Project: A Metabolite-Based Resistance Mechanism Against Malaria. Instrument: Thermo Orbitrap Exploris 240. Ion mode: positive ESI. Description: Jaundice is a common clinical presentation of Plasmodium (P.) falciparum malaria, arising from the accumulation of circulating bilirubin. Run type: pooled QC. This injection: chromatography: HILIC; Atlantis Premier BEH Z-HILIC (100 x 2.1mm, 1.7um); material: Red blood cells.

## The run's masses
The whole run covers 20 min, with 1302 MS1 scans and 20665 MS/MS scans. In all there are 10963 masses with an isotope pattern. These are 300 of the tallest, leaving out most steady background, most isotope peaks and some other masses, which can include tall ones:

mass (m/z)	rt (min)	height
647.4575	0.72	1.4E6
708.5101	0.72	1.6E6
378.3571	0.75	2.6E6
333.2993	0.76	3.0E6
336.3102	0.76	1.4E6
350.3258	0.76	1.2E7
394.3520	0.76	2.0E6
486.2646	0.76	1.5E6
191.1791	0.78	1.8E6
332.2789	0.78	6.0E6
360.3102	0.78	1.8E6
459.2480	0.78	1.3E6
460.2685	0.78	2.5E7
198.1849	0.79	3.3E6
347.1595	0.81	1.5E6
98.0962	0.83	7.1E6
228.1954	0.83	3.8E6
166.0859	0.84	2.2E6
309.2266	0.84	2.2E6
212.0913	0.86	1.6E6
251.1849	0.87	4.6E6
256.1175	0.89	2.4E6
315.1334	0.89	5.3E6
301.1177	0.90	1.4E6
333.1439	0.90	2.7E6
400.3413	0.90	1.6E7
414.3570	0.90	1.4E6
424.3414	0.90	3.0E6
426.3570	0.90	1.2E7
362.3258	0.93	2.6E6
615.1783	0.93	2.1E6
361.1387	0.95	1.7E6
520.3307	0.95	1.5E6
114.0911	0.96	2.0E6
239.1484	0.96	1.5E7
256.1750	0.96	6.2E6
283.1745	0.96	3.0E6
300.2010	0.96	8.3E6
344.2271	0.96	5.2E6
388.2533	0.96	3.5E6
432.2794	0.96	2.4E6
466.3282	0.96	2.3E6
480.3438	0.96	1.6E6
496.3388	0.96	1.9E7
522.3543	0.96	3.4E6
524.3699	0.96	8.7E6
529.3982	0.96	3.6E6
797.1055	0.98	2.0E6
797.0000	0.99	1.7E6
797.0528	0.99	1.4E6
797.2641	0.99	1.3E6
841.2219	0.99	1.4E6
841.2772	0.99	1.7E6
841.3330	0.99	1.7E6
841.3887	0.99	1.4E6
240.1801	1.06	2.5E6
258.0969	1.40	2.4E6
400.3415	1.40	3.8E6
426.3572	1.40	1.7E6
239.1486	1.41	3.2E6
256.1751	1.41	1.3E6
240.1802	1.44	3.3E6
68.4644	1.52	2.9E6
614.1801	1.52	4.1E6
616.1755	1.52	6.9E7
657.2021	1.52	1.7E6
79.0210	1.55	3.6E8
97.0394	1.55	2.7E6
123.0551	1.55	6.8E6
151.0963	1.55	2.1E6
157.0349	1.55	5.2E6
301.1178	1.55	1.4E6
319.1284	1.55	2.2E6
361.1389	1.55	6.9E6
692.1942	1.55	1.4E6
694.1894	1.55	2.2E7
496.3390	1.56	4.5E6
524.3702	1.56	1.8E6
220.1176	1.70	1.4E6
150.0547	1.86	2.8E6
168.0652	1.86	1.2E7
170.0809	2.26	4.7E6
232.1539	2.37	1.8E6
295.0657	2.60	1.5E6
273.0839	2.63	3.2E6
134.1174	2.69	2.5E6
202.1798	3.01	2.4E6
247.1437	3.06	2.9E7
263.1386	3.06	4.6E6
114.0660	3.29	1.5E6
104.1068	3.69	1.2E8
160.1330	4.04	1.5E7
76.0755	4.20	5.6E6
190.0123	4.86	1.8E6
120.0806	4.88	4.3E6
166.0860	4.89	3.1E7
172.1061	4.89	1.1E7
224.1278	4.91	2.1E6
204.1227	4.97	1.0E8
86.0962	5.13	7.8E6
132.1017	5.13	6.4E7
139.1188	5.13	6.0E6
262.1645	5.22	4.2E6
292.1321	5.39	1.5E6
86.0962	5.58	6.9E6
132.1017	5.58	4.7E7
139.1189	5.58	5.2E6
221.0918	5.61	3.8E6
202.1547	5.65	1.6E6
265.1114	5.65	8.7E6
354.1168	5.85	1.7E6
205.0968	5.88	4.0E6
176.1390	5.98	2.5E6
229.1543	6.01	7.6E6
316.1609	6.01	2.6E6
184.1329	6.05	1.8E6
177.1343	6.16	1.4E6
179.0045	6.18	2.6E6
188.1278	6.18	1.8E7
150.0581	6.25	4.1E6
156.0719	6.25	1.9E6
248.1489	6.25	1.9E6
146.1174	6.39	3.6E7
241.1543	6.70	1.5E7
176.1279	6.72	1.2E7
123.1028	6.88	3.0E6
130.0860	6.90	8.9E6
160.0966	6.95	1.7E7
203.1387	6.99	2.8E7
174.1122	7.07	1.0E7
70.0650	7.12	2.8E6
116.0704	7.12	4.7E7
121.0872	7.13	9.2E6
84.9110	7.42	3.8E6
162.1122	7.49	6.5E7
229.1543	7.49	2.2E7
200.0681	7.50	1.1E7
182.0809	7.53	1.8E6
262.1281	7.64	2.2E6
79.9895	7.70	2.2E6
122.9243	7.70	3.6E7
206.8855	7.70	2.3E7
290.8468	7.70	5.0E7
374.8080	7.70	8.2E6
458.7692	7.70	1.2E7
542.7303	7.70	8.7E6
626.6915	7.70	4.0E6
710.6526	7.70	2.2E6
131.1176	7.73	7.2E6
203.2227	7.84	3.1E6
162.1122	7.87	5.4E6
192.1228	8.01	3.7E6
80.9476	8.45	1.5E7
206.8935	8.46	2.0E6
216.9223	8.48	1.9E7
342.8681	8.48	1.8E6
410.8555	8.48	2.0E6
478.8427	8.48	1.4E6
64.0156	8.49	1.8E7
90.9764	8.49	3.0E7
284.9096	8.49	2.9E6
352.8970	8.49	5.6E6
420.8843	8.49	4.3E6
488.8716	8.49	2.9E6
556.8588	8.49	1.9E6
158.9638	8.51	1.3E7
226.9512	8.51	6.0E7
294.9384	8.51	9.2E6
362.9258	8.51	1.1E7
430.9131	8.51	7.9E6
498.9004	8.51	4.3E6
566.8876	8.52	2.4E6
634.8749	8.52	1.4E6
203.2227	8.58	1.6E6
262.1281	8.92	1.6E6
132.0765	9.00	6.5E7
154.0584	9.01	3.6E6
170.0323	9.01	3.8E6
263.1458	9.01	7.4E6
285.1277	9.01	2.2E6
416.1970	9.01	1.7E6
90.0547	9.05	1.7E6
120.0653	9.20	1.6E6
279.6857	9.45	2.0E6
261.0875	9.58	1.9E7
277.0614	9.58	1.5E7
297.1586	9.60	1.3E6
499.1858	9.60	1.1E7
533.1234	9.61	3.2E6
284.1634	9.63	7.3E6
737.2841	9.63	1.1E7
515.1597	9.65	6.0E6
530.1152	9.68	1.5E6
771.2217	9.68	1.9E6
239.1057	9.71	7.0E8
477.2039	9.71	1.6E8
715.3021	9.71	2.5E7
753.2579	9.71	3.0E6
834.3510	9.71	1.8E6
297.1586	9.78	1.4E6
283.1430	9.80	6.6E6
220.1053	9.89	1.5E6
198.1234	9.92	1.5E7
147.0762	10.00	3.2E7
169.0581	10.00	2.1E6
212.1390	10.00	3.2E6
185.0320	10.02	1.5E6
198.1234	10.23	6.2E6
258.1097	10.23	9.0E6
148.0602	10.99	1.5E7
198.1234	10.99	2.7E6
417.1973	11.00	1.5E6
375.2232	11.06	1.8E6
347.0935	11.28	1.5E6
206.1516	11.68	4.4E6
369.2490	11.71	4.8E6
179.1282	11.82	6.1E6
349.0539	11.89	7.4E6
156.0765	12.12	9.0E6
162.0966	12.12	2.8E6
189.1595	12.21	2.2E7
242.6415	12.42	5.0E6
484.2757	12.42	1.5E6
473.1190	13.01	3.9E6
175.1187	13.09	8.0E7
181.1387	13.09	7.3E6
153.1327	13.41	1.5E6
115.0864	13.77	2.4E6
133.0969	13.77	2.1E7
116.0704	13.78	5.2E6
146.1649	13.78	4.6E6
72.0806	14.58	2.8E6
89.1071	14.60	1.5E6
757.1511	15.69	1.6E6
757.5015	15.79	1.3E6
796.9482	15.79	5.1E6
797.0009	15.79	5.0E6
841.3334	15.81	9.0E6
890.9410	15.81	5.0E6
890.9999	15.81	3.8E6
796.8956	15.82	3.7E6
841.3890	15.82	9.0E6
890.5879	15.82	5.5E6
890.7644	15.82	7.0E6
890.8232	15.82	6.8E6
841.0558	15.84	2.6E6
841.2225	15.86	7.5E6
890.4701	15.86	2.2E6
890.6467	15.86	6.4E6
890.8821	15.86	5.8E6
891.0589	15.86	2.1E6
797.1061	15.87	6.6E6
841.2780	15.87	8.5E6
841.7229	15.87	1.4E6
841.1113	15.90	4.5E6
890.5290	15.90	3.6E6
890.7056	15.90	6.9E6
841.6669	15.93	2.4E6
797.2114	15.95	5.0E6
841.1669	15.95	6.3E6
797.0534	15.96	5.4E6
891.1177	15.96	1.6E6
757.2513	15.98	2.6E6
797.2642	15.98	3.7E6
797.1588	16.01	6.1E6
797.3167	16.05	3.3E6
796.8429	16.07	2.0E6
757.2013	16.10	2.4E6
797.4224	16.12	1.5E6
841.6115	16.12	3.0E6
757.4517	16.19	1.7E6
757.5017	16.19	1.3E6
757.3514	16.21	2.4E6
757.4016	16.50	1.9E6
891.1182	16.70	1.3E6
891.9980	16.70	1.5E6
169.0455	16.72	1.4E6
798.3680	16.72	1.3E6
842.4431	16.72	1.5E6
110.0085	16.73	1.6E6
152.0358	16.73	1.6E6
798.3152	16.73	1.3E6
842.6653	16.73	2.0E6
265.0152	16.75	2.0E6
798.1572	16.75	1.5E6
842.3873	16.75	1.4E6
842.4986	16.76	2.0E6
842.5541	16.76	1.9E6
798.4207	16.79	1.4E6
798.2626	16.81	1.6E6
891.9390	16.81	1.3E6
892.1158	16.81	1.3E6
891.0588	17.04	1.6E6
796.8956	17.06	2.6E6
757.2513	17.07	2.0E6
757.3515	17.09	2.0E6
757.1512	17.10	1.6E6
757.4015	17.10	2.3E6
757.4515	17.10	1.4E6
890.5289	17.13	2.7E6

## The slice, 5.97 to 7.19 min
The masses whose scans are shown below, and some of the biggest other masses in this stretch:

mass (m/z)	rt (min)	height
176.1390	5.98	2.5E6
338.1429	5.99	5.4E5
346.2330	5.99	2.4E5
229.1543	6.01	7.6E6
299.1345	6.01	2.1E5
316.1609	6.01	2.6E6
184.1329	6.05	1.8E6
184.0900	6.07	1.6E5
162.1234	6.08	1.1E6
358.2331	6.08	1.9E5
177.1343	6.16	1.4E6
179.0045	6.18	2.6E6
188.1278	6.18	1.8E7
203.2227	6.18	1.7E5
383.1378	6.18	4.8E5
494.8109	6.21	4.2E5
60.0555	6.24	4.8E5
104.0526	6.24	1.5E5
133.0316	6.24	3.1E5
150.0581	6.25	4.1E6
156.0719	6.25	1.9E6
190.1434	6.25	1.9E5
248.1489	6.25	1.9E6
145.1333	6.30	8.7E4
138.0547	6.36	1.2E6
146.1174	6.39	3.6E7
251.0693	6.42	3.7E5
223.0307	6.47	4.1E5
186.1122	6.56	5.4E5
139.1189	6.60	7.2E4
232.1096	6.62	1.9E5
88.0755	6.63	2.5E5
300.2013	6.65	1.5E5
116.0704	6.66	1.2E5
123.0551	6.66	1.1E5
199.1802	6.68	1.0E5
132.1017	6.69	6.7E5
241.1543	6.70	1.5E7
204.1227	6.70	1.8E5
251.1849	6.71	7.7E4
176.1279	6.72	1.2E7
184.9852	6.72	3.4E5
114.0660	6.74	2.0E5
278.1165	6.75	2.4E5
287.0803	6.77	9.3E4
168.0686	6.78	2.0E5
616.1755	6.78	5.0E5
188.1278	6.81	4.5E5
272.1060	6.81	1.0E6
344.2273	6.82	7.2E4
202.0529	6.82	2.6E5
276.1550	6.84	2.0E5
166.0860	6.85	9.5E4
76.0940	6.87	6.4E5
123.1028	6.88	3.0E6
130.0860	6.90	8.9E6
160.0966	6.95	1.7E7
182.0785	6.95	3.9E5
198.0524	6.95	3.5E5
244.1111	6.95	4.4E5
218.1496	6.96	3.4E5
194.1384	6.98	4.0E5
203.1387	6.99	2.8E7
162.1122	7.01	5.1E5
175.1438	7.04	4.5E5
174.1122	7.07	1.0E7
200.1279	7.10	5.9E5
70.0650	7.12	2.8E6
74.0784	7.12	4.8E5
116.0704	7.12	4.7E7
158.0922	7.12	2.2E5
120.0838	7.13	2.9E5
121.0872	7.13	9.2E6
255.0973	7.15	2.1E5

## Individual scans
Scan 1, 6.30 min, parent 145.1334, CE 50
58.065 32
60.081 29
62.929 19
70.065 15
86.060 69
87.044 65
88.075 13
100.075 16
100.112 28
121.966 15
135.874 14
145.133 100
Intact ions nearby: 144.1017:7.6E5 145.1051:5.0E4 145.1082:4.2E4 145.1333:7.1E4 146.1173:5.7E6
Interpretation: Ion formula C7H17N2O+; adduct and structure open. Estimated probability 0.99.
Possible structures for C7H17N2O [M]+ (probability):
[2-(ethylamino)-2-oxoethyl]-trimethylazanium, CCNC(=O)C[N+](C)(C)C 16%
4-aminobutanoyl(trimethyl)azanium, C[N+](C)(C)C(=O)CCCN 6%
[2-(dimethylamino)-2-oxoethyl]-trimethylazanium, CN(C)C(=O)C[N+](C)(C)C 5%
[(2S)-1-amino-1-oxobutan-2-yl]-trimethylazanium, CCC(C(N)=O)[N+](C)(C)C 4%
other 69%
Assigned peaks:
145.133 = precursor
100.112 = C6H14N+
100.075 = C5H10NO+
88.075 = C4H10NO+
86.060 = C4H8NO+
70.065 = C4H8N+
60.081 = C3H10N+
58.065 = C3H8N+

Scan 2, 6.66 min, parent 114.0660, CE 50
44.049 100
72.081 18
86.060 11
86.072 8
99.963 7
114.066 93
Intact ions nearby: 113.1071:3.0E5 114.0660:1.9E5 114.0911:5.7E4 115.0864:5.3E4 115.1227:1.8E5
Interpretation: Likely Creatinine, CN1CC(=O)NC1=N (C4H7N3O, [M+H]+). Estimated probability 0.87.
Possible structures for C4H7N3O [M+H]+ (probability):
Creatinine, CN1CC(=O)NC1=N 87%
other 13%
Assigned peaks:
114.066 = precursor
86.072 = C3H8N3+
44.049 = C2H6N+

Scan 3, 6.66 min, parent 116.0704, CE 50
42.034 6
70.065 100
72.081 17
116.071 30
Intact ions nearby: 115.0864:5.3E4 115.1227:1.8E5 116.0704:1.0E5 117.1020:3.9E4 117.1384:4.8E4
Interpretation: Likely formula C5H9NO2 ([M+H]+, ion C5H10NO2+). Estimated probability 0.84.
Possible structures for C5H9NO2 [M+H]+ (probability):
Proline, O=C(O)C1CCCN1 34%
other 66%
Assigned peaks:
116.071 = precursor
72.081 = C4H10N+
70.065 = C4H8N+
42.034 = C2H4N+

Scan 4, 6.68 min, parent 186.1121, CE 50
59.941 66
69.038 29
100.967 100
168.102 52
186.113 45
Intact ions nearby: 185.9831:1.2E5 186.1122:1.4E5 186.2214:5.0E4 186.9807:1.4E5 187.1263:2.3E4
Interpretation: Likely formula C9H15NO3 ([M+H]+, ion C9H16NO3+). Much of the strong signal is not assigned to this ion. The spectrum may be mixed.

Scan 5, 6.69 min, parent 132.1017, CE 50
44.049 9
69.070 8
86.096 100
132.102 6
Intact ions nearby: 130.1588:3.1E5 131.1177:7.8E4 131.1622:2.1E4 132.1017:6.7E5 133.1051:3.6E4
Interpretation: Likely Leucine, CC(C)CC(N)C(=O)O or a close isomer (C6H13NO2, [M+H]+). Estimated probability 0.82.
Assigned peaks:
132.102 = precursor
86.096 = C5H12N+
69.070 = C5H9+
44.049 = C2H6N+

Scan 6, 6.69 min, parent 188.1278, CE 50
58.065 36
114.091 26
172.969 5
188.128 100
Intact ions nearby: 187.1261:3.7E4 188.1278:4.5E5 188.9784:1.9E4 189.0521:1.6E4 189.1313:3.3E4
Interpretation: Likely formula C9H17NO3 ([M+H]+, ion C9H18NO3+). Estimated probability 0.81.
Assigned peaks:
188.128 = precursor
114.091 = C6H12NO+
58.065 = C3H8N+

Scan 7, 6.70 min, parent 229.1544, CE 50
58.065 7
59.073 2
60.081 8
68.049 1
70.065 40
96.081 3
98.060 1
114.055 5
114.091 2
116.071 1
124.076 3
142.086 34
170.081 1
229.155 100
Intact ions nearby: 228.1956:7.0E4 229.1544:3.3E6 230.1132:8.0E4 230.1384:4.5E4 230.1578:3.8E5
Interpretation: [M]+ of C11H21N2O3; best candidate, uncertain: Tmap, CC(C(=O)N1CCCC1C(=O)[O-])[N+](C)(C)C. Estimated probability 0.70. Class: Carboxylic acids and derivatives.
Possible structures for C11H20N2O3 [M]+ (probability):
Tmap, CC(C(=O)N1CCCC1C(=O)[O-])[N+](C)(C)C 70%
other 30%
Assigned peaks:
229.155 = precursor
142.086 = C7H12NO2+
124.076 = C7H10NO+
114.091 = C6H12NO+
114.055 = C5H8NO2+
96.081 = C6H10N+
70.065 = C4H8N+
60.081 = C3H10N+
58.065 = C3H8N+

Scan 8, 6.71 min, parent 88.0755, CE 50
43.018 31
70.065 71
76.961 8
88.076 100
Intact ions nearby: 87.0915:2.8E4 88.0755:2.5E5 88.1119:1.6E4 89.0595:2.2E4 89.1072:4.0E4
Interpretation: Likely formula C4H9NO ([M+H]+, ion C4H10NO+). Estimated probability 0.83.
Possible structures for C4H9NO [M+H]+ (probability):
2-(1-Aziridinyl)ethanol, OCCN1CC1 17%
other 83%
Assigned peaks:
88.076 = precursor
70.065 = C4H8N+
43.018 = C2H3O+

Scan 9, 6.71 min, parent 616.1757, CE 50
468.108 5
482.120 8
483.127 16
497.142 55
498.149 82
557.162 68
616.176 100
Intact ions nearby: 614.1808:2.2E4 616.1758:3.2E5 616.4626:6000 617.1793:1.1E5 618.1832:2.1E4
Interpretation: Ranked ion formulas (unconfirmed): C28H30N3O13+, score 0.26. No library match.

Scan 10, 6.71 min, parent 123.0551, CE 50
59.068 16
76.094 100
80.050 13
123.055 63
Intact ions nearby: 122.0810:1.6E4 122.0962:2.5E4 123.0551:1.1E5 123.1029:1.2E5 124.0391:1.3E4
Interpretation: Tentative composition C6H7N2O+. Much of the strong signal is not assigned to this ion. The spectrum may be mixed.

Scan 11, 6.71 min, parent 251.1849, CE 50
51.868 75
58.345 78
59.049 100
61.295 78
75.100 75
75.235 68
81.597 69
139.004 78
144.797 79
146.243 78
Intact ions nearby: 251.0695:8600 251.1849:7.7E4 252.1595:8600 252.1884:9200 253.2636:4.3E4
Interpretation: Tentative composition C12H27O5+. Much of the strong signal is not assigned to this ion.

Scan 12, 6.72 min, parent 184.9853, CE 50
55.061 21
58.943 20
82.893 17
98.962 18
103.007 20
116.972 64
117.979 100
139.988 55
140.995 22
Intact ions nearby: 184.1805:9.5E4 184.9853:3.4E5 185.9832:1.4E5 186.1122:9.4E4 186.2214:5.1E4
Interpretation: Likely inorganic or metal-containing ion. Estimated probability 0.80.

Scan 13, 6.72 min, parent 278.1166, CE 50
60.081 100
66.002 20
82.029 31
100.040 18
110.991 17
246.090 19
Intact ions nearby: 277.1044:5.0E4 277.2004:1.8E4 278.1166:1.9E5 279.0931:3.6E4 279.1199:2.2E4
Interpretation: Tentative composition C10H20N3O4S+. Estimated probability 0.76.
Assigned peaks:
246.090 = C9H16N3O3S+
100.040 = C4H6NO2+
82.029 = C4H4NO+
60.081 = C3H10N+

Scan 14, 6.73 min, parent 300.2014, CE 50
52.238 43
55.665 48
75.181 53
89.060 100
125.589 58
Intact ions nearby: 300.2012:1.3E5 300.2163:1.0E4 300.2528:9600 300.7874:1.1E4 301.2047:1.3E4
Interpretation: Tentative composition C12H30NO7+. Another ion of the same compound would help confirm this. Much of the strong signal is not assigned to this ion.

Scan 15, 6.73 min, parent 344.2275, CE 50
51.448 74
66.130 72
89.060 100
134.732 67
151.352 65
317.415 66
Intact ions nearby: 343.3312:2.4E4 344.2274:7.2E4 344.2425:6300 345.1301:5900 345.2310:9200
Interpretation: Tentative composition C14H34NO8+. This scan alone may not settle the call. Much of the strong signal is not assigned to this ion.

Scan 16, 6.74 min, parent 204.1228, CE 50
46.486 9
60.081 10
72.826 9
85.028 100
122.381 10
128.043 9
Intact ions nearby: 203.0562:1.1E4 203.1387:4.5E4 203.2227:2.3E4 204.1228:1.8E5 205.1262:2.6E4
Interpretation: Ion formula C9H18NO4+; adduct and structure open. Estimated probability 1.00.
Assigned peaks:
85.028 = C4H5O2+
60.081 = C3H10N+

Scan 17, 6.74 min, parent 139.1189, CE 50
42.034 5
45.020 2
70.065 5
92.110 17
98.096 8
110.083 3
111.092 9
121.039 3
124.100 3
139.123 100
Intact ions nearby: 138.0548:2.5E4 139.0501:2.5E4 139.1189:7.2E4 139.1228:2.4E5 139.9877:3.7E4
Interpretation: No formula scored well. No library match. The spectrum may be mixed.

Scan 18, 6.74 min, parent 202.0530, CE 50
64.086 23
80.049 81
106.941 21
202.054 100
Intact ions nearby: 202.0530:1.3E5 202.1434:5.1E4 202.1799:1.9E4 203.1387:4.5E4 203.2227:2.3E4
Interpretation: Ion formula C8H12NO3S+; adduct and structure open. This scan alone may not settle the call. Estimated probability 0.98.
Possible structures for C8H11NO3S [M+H]+ (probability):
3-pyridin-1-ium-1-ylpropane-1-sulfonic acid, O=S(=O)([O-])CCC[n+]1ccccc1 13%
other 87%
Assigned peaks:
202.054 = precursor
80.049 = C5H6N+

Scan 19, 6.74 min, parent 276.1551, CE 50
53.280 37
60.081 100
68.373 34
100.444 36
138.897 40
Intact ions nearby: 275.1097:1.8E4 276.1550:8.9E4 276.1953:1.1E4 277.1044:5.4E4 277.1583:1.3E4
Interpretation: Ion formula C11H22N3O5+; adduct and structure open. This scan alone may not settle the call. Much of the strong signal is not assigned to this ion.

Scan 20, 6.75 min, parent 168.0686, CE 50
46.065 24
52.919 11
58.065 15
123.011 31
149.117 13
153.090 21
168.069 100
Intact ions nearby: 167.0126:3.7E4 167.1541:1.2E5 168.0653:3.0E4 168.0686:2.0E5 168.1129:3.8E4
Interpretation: Likely 3-(dimethylamino)propane-1-sulfonic acid, CN(C)CCCS(=O)(=O)O (C5H13NO3S, [M+H]+). Estimated probability 0.75.
Possible structures for C5H13NO3S [M+H]+ (probability):
3-(dimethylamino)propane-1-sulfonic acid, CN(C)CCCS(=O)(=O)O 75%
other 25%
Assigned peaks:
168.069 = precursor
123.011 = C3H7O3S+
58.065 = C3H8N+ dimethyliminium
46.065 = C2H8N+

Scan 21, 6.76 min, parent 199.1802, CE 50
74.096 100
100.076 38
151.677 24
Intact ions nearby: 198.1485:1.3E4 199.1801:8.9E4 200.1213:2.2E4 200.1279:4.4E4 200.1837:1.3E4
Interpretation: Likely formula C11H22N2O ([M+H]+, ion C11H23N2O+). Estimated probability 0.89.
Possible structures for C11H22N2O [M+H]+ (probability):
3-cyclohexyl-1,1-diethylurea, CCN(CC)C(=O)NC1CCCCC1 22%
other 78%
Assigned peaks:
100.076 = C5H10NO+
74.096 = C4H12N+

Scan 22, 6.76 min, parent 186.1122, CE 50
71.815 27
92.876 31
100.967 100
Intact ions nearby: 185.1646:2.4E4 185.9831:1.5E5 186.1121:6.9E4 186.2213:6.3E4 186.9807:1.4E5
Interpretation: Ion formula C9H16NO3+; adduct and structure open. This scan alone may not settle the call. Much of the strong signal is not assigned to this ion. The spectrum may be mixed.

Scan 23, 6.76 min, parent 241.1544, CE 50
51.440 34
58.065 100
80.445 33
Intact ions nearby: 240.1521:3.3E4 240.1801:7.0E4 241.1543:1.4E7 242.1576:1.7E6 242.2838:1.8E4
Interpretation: Ion formula C12H21N2O3+; adduct and structure open. This scan alone may not settle the call. Estimated probability 0.97.
Possible structures for C12H17NO3 [M+NH4]+ (probability):
Ethamivan, CCN(CC)C(=O)c1ccc(O)c(OC)c1 13%
other 87%
Assigned peaks:
58.065 = C3H8N+

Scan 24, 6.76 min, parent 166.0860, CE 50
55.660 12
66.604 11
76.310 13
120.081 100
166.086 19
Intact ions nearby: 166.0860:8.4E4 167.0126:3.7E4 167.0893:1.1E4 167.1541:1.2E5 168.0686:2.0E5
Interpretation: Likely formula C9H11NO2 ([M+H]+, ion C9H12NO2+). This scan alone may not settle the call. Estimated probability 0.81.
Possible structures for C9H11NO2 [M+H]+ (probability):
Phenylalanine, NC(Cc1ccccc1)C(=O)O 10%
other 90%
Assigned peaks:
166.086 = precursor
120.081 = C8H10N+

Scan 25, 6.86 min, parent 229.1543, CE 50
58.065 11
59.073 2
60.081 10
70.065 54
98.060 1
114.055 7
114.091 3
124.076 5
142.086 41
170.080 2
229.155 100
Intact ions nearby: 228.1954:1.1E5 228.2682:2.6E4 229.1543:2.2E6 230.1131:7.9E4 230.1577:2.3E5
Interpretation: Likely Tmap, CC(C(=O)N1CCCC1C(=O)[O-])[N+](C)(C)C (C11H21N2O3, [M]+). Estimated probability 0.70.
Possible structures for C11H20N2O3 [M]+ (probability):
Tmap, CC(C(=O)N1CCCC1C(=O)[O-])[N+](C)(C)C 70%
other 30%
Assigned peaks:
229.155 = precursor
142.086 = C7H12NO2+
124.076 = C7H10NO+
114.091 = C6H12NO+
114.055 = C5H8NO2+
70.065 = C4H8N+ pyrrolinium (proline/pyrrolidine immonium)
60.081 = C3H10N+ protonated trimethylamine
58.065 = C3H8N+

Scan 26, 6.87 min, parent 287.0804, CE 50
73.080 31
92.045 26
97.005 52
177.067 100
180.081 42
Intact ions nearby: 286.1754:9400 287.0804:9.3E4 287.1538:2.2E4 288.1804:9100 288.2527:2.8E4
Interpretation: [M+H]+ of C9H20O6P2; best candidate, uncertain: CCC1(COP(C)(=O)OC)COP(C)(=O)OC1. Estimated probability 0.53.
Possible structures for C9H20O6P2 [M+H]+ (probability):
CCC1(COP(C)(=O)OC)COP(C)(=O)OC1 53%
other 47%
Assigned peaks:
177.067 = C7H14O3P+
97.005 = CH6O3P+

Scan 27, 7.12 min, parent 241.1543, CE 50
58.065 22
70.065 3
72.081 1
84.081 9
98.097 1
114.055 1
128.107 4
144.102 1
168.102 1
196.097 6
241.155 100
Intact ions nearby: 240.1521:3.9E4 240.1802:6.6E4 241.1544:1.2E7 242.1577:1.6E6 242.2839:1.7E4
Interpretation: Ion formula C12H21N2O3+; adduct and structure open. Estimated probability 1.00.
Assigned peaks:
241.155 = precursor
196.097 = C10H14NO3+
168.102 = C9H14NO2+
144.102 = C7H14NO2+
128.107 = C7H14NO+
98.097 = C6H12N+
84.081 = C5H10N+
70.065 = C4H8N+
58.065 = C3H8N+

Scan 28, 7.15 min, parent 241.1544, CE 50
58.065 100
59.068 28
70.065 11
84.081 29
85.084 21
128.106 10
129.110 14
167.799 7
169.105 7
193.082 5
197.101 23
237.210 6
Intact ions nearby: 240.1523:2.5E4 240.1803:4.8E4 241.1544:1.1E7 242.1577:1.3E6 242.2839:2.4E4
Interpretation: Ion formula C12H21N2O3+; adduct and structure open. Estimated probability 0.99.
Possible structures for C12H17NO3 [M+NH4]+ (probability):
Ethamivan, CCN(CC)C(=O)c1ccc(O)c(OC)c1 15%
other 85%
Assigned peaks:
128.106 = C7H14NO+
84.081 = C5H10N+
70.065 = C4H8N+
58.065 = C3H8N+

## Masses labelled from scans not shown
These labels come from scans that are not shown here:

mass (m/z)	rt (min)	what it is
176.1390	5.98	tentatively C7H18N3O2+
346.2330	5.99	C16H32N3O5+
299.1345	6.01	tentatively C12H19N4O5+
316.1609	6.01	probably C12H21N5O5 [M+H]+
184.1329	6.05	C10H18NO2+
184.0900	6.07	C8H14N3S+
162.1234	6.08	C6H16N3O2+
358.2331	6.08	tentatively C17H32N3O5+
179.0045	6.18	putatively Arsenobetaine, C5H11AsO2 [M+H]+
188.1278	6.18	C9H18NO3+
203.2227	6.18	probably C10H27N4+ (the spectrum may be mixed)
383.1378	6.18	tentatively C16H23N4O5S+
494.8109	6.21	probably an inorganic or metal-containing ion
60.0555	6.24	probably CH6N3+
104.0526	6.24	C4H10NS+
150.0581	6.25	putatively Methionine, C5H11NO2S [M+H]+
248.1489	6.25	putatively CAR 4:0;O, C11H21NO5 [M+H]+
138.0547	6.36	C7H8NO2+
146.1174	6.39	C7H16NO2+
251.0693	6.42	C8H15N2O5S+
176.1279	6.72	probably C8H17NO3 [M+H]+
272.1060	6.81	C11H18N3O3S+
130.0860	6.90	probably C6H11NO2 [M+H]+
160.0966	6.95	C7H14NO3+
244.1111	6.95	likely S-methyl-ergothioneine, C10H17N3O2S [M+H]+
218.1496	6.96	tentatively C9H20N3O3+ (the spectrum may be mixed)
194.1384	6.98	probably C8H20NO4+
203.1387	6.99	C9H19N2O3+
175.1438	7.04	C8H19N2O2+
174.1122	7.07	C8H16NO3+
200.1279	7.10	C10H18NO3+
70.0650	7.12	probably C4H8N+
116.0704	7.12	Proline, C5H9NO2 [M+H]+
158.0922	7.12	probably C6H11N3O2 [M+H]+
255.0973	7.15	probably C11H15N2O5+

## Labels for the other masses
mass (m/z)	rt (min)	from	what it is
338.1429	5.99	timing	probably [M+Na]+ of the molecule that gives 316.1609 (C12H21N5O5)
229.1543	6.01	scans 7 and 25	likely Tmap, C11H21N2O3 [M]+
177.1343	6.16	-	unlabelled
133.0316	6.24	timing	probably [M+H-NH3]+ of the molecule that gives 150.0581 (putatively Methionine)
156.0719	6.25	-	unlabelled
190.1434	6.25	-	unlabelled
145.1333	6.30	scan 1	C7H17N2O+
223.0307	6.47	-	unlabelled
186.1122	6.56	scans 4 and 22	probably C9H15NO3 [M+H]+ (the spectrum may be mixed)
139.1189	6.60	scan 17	unlabelled
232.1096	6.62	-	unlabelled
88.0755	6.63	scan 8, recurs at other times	probably C4H9NO [M+H]+ (perhaps background, or a peak's tail)
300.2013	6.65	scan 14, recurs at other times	tentatively C12H30NO7+ (the spectrum may be mixed) (perhaps background, or a peak's tail)
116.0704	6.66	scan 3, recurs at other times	probably C5H9NO2 [M+H]+ (perhaps background, or a peak's tail)
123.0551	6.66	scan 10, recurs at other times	tentatively C6H7N2O+ (the spectrum may be mixed) (perhaps background, or a peak's tail)
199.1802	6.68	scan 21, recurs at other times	probably C11H22N2O [M+H]+ (perhaps background, or a peak's tail)
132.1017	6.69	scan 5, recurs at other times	likely Leucine or an isomer, C6H13NO2 [M+H]+ (perhaps background, or a peak's tail)
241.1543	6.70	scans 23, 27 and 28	probably C12H21N2O3+
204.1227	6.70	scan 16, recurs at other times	C9H18NO4+ (perhaps background, or a peak's tail)
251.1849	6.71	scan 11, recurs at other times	tentatively C12H27O5+ (the spectrum may be mixed) (perhaps background, or a peak's tail)
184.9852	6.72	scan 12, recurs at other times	probably an inorganic or metal-containing ion (perhaps background, or a peak's tail)
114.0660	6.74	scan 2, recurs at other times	likely Creatinine, C4H7N3O [M+H]+ (perhaps background, or a peak's tail)
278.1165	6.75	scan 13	tentatively C10H20N3O4S+
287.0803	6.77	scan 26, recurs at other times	tentatively CCC1(COP(C)(=O)OC)COP(C)(=O)OC1, C9H20O6P2 [M+H]+, usually a lab contaminant (perhaps background, or a peak's tail)
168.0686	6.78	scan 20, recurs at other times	likely 3-(dimethylamino)propane-1-sulfonic acid, C5H13NO3S [M+H]+, usually a lab contaminant (perhaps background, or a peak's tail)
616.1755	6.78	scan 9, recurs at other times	unlabelled (perhaps background, or a peak's tail)
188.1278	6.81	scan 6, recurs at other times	probably C9H17NO3 [M+H]+ (perhaps background, or a peak's tail)
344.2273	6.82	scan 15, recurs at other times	tentatively C14H34NO8+ (the spectrum may be mixed) (perhaps background, or a peak's tail)
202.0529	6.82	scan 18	probably C8H12NO3S+
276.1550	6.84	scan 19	probably C11H22N3O5+ (the spectrum may be mixed)
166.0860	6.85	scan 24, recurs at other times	probably C9H11NO2 [M+H]+ (perhaps background, or a peak's tail)
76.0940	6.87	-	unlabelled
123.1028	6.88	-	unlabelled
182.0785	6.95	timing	probably [M+Na]+ of the molecule that gives 160.0966 (C7H13NO3)
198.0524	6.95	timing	probably [M+K]+ of the molecule that gives 160.0966 (C7H13NO3)
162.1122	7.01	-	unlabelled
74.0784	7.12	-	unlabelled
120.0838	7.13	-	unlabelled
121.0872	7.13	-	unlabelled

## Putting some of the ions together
- At 6.01 min, 2 masses probably come from one molecule, C12H21N5O5: 316.1609 [M+H]+ and 338.1429 [M+Na]+.
- At 6.25 min, 2 masses probably come from one molecule, putatively Methionine (C5H11NO2S): 150.0581 [M+H]+ and 133.0316 [M+H-NH3]+.
- At 6.95 min, 3 masses probably come from one molecule, C7H13NO3: 160.0966 [M+H]+, 182.0785 [M+Na]+ and 198.0524 [M+K]+.